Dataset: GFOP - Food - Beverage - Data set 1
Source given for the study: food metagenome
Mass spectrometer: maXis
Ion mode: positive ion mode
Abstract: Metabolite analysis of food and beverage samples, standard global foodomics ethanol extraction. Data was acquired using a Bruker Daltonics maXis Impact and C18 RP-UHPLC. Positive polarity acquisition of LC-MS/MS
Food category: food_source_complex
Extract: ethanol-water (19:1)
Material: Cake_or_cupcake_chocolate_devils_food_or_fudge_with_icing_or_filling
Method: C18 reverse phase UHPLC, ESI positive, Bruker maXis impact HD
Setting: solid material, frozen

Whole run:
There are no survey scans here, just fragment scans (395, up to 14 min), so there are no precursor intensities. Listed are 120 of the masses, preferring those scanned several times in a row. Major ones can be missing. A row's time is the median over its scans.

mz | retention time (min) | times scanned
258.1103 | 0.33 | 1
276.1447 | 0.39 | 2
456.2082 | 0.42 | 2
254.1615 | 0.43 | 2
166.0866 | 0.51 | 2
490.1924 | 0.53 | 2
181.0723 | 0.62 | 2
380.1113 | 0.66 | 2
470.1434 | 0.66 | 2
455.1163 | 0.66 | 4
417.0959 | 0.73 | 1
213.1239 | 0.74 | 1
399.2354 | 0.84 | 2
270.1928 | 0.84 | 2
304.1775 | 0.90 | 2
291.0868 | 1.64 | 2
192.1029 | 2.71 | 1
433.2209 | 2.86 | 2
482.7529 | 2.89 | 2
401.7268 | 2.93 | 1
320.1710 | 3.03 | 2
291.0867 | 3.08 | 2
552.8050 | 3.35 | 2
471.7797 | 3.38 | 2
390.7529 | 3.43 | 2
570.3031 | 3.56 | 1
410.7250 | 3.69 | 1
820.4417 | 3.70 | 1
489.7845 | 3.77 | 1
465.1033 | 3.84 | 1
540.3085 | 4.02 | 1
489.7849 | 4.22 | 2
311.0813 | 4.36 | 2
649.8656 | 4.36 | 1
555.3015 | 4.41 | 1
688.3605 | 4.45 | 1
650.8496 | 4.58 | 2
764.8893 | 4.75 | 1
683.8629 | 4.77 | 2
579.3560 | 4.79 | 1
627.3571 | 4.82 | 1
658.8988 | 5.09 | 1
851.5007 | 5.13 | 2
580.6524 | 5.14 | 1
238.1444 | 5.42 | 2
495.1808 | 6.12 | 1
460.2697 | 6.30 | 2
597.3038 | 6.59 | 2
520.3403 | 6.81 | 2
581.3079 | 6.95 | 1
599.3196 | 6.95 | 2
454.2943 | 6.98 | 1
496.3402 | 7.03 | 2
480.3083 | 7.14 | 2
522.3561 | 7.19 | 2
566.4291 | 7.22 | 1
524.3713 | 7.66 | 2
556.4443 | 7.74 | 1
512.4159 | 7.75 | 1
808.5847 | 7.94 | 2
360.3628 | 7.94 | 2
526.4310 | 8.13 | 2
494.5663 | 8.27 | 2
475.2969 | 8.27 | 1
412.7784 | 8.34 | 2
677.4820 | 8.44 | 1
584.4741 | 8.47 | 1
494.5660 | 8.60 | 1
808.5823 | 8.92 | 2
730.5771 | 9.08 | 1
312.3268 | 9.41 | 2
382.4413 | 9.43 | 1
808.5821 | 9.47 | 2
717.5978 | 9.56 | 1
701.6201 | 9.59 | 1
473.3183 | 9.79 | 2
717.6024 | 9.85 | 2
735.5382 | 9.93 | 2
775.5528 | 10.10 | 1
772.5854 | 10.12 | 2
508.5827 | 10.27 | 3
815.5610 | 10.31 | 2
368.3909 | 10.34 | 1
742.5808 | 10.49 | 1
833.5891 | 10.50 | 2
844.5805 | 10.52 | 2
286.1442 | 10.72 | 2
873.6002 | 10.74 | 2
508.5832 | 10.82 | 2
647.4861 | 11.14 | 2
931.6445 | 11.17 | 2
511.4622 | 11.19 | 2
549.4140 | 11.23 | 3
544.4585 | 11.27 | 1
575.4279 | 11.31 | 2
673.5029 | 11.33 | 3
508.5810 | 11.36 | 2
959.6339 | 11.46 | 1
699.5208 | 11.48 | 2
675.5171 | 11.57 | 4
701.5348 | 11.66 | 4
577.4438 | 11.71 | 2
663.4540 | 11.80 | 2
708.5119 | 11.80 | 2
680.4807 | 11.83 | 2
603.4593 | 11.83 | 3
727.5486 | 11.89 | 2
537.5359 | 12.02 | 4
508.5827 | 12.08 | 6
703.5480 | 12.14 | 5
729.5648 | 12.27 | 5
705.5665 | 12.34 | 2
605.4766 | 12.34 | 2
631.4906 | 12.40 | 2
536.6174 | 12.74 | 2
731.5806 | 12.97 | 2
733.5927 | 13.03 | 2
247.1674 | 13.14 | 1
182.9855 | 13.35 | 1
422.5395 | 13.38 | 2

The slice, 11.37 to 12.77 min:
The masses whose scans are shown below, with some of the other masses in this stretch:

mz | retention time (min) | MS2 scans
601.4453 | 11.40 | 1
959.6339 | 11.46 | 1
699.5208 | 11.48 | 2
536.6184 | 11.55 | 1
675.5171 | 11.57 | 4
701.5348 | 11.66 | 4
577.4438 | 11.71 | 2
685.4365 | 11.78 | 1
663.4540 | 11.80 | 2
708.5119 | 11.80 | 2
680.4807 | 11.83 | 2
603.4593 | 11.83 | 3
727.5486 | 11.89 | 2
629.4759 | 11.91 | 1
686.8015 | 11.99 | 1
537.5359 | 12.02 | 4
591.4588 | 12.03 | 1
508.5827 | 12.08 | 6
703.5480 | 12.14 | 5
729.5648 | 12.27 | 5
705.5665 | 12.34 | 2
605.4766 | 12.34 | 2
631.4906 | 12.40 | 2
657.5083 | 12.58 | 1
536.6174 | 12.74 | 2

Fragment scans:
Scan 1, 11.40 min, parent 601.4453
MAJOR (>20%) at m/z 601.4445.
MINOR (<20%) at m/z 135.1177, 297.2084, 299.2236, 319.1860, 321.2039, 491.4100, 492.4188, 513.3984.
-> Tentative composition C35H62NaO6+.
Peak assignments:
  601.4445: C35H62NaO6+ precursor
  492.4188: C31H56O4+•
  321.2039: C17H30NaO4+
  299.2236: C17H31O4+
  135.1177: C10H15+

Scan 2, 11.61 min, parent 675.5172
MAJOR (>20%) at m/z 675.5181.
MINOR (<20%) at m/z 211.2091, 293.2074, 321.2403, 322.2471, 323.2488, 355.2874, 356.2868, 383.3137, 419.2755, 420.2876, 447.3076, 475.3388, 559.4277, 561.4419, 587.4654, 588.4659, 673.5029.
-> Tentative composition C39H72NaO7+.

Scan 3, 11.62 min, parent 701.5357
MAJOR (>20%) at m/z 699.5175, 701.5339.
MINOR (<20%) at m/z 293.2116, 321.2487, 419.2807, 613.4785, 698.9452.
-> Tentative composition C41H74NaO7+. A better scan would help confirm this.

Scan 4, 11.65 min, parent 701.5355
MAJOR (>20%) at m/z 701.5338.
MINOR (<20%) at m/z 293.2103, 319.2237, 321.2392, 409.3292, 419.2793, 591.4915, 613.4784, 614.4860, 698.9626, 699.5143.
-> Tentative composition C41H74NaO7+.
Peak assignments:
  701.5338: C41H74NaO7+ precursor
  409.3292: C23H46NaO4+
  321.2392: C18H34NaO3+
  319.2237: C18H32NaO3+

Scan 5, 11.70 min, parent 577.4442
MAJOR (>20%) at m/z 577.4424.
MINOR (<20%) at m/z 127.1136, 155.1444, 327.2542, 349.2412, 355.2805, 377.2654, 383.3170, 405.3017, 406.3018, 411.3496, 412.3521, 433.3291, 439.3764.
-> Tentative composition C33H62NaO6+.
Peak assignments:
  577.4424: C33H62NaO6+ precursor
  439.3764: C25H52NaO4+
  433.3291: C25H46NaO4+
  411.3496: C25H47O4+
  383.3170: C23H43O4+
  377.2654: C21H38NaO4+
  327.2542: C19H35O4+

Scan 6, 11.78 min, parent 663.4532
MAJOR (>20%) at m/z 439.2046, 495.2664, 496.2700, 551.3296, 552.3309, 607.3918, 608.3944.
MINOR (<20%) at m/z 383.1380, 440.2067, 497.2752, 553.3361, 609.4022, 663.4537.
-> Tris(2,4-di-tert-butylphenyl)phosphate, C42H63O4P, [M+H]+, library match (level 2). SMILES CC(C)(C)c1ccc(OP(=O)(Oc2ccc(C(C)(C)C)cc2C(C)(C)C)Oc2ccc(C(C)(C)C)cc2C(C)(C)C)c(C(C)(C)C)c1.
Peak assignments:
  663.4537: C42H64O4P+ precursor
  607.3918: C38H56O4P+ (C4H8 lost)
  551.3296: C34H48O4P+
  495.2664: C30H40O4P+
  439.2046: C26H32O4P+

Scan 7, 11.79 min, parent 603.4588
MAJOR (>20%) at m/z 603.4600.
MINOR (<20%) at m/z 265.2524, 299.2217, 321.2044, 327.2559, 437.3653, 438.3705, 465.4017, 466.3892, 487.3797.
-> Tentative composition C35H64NaO6+.
Peak assignments:
  603.4600: C35H64NaO6+ precursor
  437.3653: C27H49O4+
  321.2044: C17H30NaO4+
  299.2217: C17H31O4+
  265.2524: C18H33O+

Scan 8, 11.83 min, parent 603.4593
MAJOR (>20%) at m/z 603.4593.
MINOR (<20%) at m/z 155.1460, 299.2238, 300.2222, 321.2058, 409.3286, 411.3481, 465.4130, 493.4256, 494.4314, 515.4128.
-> Tentative composition C35H64NaO6+.
Peak assignments:
  603.4593: C35H64NaO6+ precursor
  515.4128: C33H55O4+
  411.3481: C25H47O4+
  409.3286: C23H46NaO4+

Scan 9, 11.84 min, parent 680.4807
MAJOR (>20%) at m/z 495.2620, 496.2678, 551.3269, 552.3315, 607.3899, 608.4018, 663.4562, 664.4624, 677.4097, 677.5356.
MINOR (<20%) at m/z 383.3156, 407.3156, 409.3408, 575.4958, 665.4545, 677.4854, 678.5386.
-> Appears at about the same time as scan 6, and together they fit one molecule, C42H63O4P, as [M+H]+ there and [M+NH4]+ here. So this ion is probably C42H67NO4P+.
Peak assignments:
  663.4562: C42H64O4P+ (NH3 lost)
  608.4018: C38H57O4P+•
  607.3899: C38H56O4P+ (C4H11N lost)
  551.3269: C34H48O4P+

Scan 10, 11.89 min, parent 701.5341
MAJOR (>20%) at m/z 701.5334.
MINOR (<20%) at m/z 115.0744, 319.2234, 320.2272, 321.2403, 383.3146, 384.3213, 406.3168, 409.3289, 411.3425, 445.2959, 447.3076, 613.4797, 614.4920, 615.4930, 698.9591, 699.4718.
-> Tentative composition C41H74NaO7+. A better scan would help confirm this.

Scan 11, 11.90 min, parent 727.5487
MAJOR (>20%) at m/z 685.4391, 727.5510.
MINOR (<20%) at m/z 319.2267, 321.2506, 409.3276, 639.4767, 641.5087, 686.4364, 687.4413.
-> Tentative composition C43H76NaO7+. A better scan would help confirm this.

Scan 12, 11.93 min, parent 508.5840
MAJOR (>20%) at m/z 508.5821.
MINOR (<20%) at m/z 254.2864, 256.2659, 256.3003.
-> Tentative composition C35H74N+. A better scan would help confirm this.

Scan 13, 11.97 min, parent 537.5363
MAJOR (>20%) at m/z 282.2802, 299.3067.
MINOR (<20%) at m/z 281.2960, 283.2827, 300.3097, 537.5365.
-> Tentatively N-[2-(hexadecanoylamino)ethyl]hexadecanamide, CCCCCCCCCCCCCCCC(=O)NCCNC(=O)CCCCCCCCCCCCCCC or a related isomer (C34H68N2O2, [M+H]+). Estimated probability 0.68.
Peak assignments:
  537.5365: C34H69N2O2+ precursor
  299.3067: C18H39N2O+
  282.2802: C18H36NO+
  281.2960: C18H37N2+

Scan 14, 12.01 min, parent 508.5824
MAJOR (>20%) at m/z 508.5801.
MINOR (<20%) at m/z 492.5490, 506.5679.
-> Composition C35H74N+; not identified further. A better scan would help confirm this. Estimated probability 0.94.
Peak assignments:
  508.5801: C35H74N+ precursor
  492.5490: C34H70N+ (CH4 lost)
Possible structures for C35H74N [M]+ (probability):
  trioctyl(undecyl)azanium, CCCCCCCCCCC[N+](CCCCCCCC)(CCCCCCCC)CCCCCCCC (0.05)
  triheptyl(tetradecyl)azanium, CCCCCCCCCCCCCC[N+](CCCCCCC)(CCCCCCC)CCCCCCC (0.04)
  ethyl-tri(undecyl)azanium, CCCCCCCCCCC[N+](CC)(CCCCCCCCCCC)CCCCCCCCCCC (0.03)
  not listed (0.88)

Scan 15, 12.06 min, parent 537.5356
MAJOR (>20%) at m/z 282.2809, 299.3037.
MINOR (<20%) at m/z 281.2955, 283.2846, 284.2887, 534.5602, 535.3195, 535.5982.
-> Tentatively N-[2-(hexadecanoylamino)ethyl]hexadecanamide, CCCCCCCCCCCCCCCC(=O)NCCNC(=O)CCCCCCCCCCCCCCC or a related isomer (C34H68N2O2, [M+H]+). A better scan would help confirm this. Estimated probability 0.62.
Peak assignments:
  282.2809: C18H36NO+
  281.2955: C18H37N2+

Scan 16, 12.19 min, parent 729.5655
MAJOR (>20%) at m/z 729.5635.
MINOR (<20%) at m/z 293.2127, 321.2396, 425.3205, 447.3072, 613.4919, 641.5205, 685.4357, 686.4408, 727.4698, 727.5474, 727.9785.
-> Tentative composition C43H78NaO7+.

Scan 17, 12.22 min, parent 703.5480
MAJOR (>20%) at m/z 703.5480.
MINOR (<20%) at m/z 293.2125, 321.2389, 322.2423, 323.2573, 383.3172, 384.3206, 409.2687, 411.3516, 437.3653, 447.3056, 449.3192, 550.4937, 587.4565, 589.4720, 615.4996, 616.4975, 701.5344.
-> Tentative composition C41H76NaO7+.

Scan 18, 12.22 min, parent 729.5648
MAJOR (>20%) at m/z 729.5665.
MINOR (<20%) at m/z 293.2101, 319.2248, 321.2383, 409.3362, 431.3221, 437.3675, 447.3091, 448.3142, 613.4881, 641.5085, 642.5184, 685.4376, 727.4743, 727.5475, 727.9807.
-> Tentative composition C43H78NaO7+. A better scan would help confirm this.

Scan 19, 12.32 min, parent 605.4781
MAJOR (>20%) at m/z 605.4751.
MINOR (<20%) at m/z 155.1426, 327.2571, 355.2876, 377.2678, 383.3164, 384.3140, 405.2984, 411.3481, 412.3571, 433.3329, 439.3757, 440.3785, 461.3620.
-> Composition C35H66NaO6+; not identified further. Estimated probability 0.97.
Peak assignments:
  605.4751: C35H66NaO6+ precursor
  461.3620: C27H50NaO4+
  439.3757: C25H52NaO4+
  411.3481: C25H47O4+
  405.2984: C23H42NaO4+
  383.3164: C23H43O4+
  377.2678: C21H38NaO4+
  155.1426: C10H19O+

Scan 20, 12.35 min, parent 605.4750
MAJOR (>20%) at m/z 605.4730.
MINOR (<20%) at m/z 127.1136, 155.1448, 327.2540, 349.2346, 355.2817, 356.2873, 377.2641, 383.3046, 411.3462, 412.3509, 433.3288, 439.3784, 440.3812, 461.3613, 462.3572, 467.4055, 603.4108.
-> Tentative composition C35H66NaO6+.
Peak assignments:
  605.4730: C35H66NaO6+ precursor
  461.3613: C27H50NaO4+
  433.3288: C25H46NaO4+
  355.2817: C19H40NaO4+
  349.2346: C19H34NaO4+
  327.2540: C19H35O4+

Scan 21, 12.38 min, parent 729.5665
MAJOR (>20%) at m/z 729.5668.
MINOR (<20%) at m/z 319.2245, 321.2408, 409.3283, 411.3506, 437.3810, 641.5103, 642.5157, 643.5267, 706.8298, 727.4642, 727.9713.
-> Tentative composition C43H78NaO7+.
Peak assignments:
  729.5668: C43H78NaO7+ precursor
  643.5267: C39H72NaO5+ (C4H6O2 lost)
  641.5103: C39H70NaO5+ (C4H8O2 lost)
  409.3283: C23H46NaO4+
  321.2408: C18H34NaO3+
  319.2245: C18H32NaO3+

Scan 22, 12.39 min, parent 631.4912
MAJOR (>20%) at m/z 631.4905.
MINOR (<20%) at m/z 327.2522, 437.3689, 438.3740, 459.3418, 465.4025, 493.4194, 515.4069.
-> Composition C37H68NaO6+; not identified further. A better scan would help confirm this.

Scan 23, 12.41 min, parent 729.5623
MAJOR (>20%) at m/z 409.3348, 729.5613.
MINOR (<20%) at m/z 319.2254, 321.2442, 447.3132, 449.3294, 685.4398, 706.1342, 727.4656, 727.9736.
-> Tentative composition C43H78NaO7+. A better scan would help confirm this.

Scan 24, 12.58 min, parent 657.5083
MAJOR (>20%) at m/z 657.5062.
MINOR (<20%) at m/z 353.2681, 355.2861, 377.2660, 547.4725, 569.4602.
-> Ion C39H70NaO6+, likely [M+Na]+ of C39H70O6; structure open. Estimated probability 0.96. Class: Glycerolipids.
Peak assignments:
  657.5062: C39H70NaO6+ precursor
  569.4602: C37H61O4+
  377.2660: C21H38NaO4+
  355.2861: C21H39O4+

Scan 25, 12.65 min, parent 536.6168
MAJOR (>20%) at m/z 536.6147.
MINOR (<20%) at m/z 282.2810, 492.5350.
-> Tentative composition C37H78N+. A better scan would help confirm this.

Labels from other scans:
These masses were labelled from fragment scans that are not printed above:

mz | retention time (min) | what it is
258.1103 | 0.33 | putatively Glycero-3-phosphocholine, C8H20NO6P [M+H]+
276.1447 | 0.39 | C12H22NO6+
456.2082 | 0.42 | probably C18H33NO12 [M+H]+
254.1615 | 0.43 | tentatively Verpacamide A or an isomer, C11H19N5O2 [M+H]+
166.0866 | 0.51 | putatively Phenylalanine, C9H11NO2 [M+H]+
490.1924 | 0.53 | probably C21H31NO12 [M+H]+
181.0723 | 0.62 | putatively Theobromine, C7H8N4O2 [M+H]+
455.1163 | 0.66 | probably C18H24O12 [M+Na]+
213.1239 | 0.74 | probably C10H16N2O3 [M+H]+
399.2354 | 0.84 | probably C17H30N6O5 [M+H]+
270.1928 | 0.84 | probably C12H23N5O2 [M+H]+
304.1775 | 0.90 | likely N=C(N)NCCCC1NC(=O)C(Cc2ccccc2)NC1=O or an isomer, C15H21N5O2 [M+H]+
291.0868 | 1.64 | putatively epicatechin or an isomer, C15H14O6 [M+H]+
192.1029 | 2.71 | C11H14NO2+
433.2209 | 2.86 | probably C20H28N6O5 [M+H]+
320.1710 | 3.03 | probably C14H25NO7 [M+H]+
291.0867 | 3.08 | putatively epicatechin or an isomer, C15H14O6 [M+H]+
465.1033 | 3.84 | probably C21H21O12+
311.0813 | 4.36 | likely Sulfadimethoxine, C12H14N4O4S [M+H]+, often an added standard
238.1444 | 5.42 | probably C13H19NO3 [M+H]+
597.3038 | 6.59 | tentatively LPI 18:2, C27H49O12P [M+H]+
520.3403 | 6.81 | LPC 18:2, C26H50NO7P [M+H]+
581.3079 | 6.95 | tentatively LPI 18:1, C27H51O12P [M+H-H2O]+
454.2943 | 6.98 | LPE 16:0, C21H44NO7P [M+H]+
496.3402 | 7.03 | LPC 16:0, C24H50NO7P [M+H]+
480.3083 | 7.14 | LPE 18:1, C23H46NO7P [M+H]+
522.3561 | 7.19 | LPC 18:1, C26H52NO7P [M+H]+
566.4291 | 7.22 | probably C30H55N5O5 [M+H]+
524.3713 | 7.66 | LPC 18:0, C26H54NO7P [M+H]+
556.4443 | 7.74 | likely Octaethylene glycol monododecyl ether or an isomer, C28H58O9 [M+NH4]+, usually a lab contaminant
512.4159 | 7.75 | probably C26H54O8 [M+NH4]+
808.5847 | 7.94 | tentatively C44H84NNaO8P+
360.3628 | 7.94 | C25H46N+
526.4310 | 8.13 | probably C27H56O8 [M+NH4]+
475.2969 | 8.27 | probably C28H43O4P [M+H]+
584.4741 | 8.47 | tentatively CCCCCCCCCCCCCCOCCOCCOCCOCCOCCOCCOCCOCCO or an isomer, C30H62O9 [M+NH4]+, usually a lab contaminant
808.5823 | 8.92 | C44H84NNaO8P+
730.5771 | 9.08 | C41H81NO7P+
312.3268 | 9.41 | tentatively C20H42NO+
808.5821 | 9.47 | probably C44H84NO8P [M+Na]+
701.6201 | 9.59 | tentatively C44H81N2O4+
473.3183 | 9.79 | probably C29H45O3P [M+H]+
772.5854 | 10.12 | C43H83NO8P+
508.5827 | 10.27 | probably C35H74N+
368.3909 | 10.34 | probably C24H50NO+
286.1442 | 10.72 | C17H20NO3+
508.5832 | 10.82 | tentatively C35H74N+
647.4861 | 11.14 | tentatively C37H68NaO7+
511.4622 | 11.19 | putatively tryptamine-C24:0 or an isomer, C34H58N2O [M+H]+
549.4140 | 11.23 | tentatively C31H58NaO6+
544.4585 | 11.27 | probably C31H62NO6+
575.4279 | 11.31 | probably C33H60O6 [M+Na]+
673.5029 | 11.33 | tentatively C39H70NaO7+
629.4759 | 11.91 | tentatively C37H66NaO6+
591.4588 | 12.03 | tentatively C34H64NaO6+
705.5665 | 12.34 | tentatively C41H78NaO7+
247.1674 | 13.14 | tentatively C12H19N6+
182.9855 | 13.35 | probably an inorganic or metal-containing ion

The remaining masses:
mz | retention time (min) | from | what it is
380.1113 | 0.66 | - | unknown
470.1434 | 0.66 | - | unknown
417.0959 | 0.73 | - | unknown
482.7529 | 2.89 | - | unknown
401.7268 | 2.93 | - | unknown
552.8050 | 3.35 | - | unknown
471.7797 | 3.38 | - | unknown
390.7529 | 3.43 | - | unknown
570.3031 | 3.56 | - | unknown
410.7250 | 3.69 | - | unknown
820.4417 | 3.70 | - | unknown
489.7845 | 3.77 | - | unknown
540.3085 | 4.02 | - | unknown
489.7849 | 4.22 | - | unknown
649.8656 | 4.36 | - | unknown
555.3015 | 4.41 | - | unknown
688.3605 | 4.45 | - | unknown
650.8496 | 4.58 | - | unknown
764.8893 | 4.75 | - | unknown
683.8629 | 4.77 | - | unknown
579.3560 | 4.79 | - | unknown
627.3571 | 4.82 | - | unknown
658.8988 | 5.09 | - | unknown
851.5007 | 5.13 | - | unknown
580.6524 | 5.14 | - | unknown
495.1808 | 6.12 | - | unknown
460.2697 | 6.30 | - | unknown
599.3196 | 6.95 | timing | probably [M+H]+ of the molecule that gives 581.3079 (tentatively LPI 18:1)
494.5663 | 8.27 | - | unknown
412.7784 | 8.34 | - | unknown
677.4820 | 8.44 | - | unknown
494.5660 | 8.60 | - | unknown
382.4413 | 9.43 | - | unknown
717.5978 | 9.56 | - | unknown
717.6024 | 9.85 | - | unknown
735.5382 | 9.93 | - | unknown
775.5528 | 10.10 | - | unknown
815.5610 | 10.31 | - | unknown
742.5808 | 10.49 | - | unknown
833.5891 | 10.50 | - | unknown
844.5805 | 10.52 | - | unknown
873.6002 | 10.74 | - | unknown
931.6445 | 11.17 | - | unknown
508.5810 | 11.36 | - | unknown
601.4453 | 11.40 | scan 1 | tentatively C35H62NaO6+
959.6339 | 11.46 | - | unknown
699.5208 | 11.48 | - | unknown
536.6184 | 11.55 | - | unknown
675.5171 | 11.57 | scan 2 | tentatively C39H72NaO7+
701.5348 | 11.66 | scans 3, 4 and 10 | tentatively C41H74NaO7+
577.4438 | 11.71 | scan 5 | tentatively C33H62NaO6+
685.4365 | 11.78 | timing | probably [M+Na]+ of the molecule that gives 663.4540 (putatively Tris(2,4-di-tert-butylphenyl)phosphate), usually a lab contaminant
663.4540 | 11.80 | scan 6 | putatively Tris(2,4-di-tert-butylphenyl)phosphate, C42H63O4P [M+H]+, usually a lab contaminant
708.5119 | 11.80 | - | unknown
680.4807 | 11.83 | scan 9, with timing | probably [M+NH4]+ of the molecule that gives 663.4540 (putatively Tris(2,4-di-tert-butylphenyl)phosphate), usually a lab contaminant
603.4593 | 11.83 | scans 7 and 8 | tentatively C35H64NaO6+
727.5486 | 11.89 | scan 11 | tentatively C43H76NaO7+
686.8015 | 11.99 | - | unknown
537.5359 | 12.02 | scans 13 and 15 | tentatively N-[2-(hexadecanoylamino)ethyl]hexadecanamide or an isomer, C34H68N2O2 [M+H]+, usually a lab contaminant
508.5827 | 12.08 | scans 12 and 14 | tentatively C35H74N+
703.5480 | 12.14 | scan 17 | tentatively C41H76NaO7+
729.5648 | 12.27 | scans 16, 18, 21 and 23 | tentatively C43H78NaO7+
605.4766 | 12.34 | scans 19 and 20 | C35H66NaO6+
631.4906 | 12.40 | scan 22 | probably C37H68NaO6+
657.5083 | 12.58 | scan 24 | probably C39H70O6 [M+Na]+
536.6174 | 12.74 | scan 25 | tentatively C37H78N+
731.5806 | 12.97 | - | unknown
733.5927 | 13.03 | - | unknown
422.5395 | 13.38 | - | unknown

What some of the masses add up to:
- At 6.95 min, 2 masses probably come from one molecule, tentatively LPI 18:1 (C27H51O12P): 581.3079 [M+H-H2O]+ and 599.3196 [M+H]+.
- At 11.80 min, 3 masses probably come from one molecule, putatively Tris(2,4-di-tert-butylphenyl)phosphate (C42H63O4P), usually a lab contaminant: 663.4540 [M+H]+, 685.4365 [M+Na]+ and 680.4807 [M+NH4]+.